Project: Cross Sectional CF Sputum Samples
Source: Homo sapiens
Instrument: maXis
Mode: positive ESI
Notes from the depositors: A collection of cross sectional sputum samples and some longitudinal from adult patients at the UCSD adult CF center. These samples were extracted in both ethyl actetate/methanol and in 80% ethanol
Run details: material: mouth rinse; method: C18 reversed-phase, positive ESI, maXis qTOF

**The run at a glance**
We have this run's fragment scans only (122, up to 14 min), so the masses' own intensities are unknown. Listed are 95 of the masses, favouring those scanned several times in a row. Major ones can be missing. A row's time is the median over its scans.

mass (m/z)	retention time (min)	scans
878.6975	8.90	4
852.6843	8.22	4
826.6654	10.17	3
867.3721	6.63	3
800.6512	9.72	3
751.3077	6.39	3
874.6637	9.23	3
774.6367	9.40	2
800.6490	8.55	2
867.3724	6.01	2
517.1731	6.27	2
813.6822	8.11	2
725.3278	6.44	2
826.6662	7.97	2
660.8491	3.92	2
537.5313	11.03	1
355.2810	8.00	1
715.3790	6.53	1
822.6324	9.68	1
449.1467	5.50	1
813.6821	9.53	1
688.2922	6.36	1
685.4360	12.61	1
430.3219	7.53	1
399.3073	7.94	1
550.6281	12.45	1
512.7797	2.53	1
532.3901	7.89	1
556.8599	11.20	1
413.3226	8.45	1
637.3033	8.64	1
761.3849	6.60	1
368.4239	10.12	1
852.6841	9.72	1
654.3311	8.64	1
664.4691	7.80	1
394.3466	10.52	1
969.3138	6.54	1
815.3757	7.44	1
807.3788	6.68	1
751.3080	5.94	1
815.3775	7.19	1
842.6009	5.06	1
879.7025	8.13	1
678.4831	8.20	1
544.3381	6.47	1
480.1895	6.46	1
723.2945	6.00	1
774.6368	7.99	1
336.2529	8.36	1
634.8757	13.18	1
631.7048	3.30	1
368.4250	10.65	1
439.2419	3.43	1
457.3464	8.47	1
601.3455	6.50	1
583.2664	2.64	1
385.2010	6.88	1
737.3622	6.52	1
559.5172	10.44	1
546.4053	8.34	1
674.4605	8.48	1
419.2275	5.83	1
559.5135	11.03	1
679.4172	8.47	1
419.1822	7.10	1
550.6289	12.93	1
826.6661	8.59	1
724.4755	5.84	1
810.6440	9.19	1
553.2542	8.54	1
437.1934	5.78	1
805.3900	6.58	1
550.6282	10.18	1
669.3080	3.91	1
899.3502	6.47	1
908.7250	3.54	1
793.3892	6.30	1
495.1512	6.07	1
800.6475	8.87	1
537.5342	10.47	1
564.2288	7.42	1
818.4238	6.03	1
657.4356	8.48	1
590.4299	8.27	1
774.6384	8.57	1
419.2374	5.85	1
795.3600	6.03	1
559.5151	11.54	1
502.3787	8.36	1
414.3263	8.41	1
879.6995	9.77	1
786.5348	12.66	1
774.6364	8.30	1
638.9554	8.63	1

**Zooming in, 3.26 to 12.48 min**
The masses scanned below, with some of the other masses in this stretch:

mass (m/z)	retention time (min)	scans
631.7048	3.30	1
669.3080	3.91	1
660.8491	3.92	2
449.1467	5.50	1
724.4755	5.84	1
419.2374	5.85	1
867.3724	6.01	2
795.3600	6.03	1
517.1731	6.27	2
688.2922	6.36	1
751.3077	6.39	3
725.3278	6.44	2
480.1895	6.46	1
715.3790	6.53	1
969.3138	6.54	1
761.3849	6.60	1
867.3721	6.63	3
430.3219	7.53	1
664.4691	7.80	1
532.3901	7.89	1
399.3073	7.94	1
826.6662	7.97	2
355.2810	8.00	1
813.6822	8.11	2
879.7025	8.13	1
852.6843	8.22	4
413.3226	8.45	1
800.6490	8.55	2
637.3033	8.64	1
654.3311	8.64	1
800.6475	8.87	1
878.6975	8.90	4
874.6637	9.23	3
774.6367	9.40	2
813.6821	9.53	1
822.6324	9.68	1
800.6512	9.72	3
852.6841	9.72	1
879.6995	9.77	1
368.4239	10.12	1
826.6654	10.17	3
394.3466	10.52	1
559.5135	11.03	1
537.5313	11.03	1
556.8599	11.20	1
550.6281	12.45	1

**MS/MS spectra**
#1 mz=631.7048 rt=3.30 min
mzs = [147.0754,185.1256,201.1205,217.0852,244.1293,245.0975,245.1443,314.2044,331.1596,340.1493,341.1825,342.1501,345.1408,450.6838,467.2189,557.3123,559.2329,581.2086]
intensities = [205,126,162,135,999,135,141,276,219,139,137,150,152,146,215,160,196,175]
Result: Fragments with one fitting formula: 147.0754 C5H11N2O3+.

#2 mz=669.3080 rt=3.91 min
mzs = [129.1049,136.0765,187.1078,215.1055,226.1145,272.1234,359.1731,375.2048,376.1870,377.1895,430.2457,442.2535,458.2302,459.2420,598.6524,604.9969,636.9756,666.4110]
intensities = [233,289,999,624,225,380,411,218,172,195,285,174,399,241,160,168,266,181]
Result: Fragments with one fitting formula: 136.0765 C8H10NO+.

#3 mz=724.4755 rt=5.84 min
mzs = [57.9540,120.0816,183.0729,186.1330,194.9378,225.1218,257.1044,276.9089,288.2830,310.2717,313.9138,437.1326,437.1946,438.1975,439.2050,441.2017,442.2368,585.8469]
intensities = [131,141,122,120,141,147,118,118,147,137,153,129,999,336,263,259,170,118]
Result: Fragments with one fitting formula: 120.0816 C8H10N+.

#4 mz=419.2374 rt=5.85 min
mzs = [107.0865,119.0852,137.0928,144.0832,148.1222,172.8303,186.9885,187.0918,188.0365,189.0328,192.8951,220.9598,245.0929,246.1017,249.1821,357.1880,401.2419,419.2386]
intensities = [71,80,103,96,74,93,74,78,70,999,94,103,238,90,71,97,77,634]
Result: Fragments with one fitting formula: 119.0852 C9H11+, 107.0865 C8H11+.

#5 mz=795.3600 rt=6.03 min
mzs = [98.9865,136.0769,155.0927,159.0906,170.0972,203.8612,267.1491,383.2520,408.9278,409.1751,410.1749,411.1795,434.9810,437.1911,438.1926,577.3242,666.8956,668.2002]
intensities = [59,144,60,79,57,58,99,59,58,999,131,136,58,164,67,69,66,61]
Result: Fragments with one fitting formula: 170.0972 C12H12N+.

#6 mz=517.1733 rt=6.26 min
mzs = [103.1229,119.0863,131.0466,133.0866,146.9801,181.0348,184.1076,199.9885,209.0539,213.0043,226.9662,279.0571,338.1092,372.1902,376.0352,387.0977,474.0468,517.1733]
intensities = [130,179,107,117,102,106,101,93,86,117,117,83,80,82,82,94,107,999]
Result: Fragments with one fitting formula: 133.0866 C6H13O3+, 119.0863 C9H11+, 103.1229 C5H15N2+.

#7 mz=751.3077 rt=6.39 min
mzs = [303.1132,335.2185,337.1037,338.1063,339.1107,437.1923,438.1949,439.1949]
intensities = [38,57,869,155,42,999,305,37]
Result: Tentative formulas, best first: C40H51N2O8S2+, score 0.27.

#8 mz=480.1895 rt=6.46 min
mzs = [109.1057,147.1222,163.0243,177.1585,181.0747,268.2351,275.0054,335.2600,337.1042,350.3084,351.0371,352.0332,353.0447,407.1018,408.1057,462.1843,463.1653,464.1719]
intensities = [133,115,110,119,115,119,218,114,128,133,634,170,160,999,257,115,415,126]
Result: Mass differences fit NH3 to 463.1653. Tentative formulas, best first: C27H27N3NaO4+, score 0.12.

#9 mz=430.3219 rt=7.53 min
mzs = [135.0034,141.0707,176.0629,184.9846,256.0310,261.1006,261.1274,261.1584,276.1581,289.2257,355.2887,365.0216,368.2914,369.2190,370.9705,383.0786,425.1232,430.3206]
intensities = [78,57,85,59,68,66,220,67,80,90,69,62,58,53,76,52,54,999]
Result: Mass differences fit C2H5NO2 to 355.2887. Fragments with one fitting formula: 141.0707 C11H9+.

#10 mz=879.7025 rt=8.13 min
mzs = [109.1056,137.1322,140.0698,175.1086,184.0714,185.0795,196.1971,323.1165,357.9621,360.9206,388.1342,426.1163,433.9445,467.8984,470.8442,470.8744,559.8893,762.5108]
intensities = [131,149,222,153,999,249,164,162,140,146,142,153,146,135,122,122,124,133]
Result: Tentative composition C52H97NO7P+. The selected precursor is its M+1 isotope peak.

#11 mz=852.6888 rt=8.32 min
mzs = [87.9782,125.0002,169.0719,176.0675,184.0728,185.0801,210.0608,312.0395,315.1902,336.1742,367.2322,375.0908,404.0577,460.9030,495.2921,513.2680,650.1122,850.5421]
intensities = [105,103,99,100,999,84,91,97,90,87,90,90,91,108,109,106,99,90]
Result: Tentatively the lipid PC O-42:4 (C50H94NO7P, [M+H]+). A better scan would help confirm this. (p = 0.67).
Peak assignments:
  125.0002 C2H6O4P+
  184.0728 C5H15NO4P+
  185.0801 C9H13O4+

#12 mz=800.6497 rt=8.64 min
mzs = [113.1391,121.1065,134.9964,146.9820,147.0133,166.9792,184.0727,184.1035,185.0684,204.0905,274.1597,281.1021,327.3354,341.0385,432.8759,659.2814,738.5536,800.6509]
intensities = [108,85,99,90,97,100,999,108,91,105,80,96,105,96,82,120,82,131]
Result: Tentatively the lipid PC O-38:2 (C46H90NO7P, [M+H]+). (p = 0.70).
Peak assignments:
  184.0727 C5H15NO4P+
  274.1597 C20H20N+
  800.6509 C46H91NO7P+ precursor

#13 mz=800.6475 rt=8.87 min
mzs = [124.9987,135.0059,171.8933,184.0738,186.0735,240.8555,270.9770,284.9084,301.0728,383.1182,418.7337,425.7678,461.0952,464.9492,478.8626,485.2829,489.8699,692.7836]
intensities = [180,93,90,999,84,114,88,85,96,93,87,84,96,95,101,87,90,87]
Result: Tentatively the lipid PC O-38:2 (C46H90NO7P, [M+H]+). A better scan would help confirm this. (p = 0.63).
Peak assignments:
  124.9987 C2H6O4P+
  184.0738 C5H15NO4P+

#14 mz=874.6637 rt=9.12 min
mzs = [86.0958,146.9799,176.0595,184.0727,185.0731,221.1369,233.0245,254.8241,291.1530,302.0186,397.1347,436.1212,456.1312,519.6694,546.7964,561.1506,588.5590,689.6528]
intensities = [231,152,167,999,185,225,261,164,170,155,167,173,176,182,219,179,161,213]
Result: Tentative composition C52H93NO7P+. A better scan would help confirm this.

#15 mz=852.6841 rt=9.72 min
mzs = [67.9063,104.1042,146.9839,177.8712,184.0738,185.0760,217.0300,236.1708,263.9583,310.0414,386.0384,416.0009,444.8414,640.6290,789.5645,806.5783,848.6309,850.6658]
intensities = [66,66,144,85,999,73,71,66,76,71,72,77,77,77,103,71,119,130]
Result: Likely the lipid PC O-42:4 (C50H94NO7P, [M+H]+). (p = 0.74).
Peak assignments:
  146.9839 C4H4O4P+
  184.0738 C5H15NO4P+

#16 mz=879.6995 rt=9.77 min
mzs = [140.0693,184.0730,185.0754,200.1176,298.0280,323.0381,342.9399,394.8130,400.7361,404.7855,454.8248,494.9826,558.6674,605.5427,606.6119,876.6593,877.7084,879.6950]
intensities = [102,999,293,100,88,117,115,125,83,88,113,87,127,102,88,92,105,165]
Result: Tentatively the lipid PC O-44:5 (C52H96NO7P, [M+H]+). The selected precursor is its M+1 isotope peak. (p = 0.53)

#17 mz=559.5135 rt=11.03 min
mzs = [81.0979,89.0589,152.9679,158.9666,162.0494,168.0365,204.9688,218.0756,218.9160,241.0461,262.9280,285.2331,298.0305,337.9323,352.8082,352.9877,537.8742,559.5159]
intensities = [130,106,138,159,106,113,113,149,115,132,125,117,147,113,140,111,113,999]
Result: Tentative composition C34H68N2NaO2+. Another ion of the same compound would help confirm this. Some main peaks are unassigned, so the spectrum may be mixed.

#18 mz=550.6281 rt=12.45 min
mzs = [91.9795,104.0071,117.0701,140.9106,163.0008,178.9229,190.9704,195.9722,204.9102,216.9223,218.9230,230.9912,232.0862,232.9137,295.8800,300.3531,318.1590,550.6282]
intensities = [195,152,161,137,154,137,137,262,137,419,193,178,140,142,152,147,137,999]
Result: Tentative composition C38H80N+. Some main peaks are unassigned, so the spectrum may be mixed.

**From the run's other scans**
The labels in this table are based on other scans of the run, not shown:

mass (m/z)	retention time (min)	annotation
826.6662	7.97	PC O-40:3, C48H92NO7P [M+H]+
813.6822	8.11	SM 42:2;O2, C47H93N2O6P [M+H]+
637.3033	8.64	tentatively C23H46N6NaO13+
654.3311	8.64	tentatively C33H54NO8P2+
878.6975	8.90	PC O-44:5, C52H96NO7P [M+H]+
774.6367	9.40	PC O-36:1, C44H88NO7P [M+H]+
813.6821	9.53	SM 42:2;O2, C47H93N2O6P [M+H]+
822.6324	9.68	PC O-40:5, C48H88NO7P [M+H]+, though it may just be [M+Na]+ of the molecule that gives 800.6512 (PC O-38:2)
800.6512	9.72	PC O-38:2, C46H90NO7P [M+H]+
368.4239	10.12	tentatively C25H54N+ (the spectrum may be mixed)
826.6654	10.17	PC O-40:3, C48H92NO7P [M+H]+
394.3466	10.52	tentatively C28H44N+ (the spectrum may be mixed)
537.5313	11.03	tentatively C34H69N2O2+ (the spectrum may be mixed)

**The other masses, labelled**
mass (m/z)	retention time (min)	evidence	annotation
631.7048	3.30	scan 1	unassigned
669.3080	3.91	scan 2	unassigned
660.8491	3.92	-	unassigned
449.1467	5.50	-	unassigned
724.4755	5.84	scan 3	unassigned
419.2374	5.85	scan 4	unassigned
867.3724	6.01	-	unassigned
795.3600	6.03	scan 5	unassigned
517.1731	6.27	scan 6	unassigned
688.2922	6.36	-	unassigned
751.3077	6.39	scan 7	unassigned
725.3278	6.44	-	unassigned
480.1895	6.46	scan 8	unassigned
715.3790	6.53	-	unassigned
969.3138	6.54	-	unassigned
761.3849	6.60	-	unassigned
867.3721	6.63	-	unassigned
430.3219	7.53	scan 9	unassigned
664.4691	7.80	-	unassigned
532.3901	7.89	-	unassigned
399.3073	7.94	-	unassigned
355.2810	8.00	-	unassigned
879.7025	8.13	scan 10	perhaps an isotope peak of C52H97NO7P+
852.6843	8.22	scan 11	tentatively PC O-42:4, C50H94NO7P [M+H]+
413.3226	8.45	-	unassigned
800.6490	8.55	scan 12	tentatively PC O-38:2, C46H90NO7P [M+H]+
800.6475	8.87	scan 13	tentatively PC O-38:2, C46H90NO7P [M+H]+
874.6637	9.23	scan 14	tentatively C52H93NO7P+
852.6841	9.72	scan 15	likely PC O-42:4, C50H94NO7P [M+H]+
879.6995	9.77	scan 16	perhaps an isotope peak of C52H97NO7P+
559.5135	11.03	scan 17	tentatively C34H68N2NaO2+ (the spectrum may be mixed)
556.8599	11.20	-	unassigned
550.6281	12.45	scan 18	tentatively C38H80N+ (the spectrum may be mixed)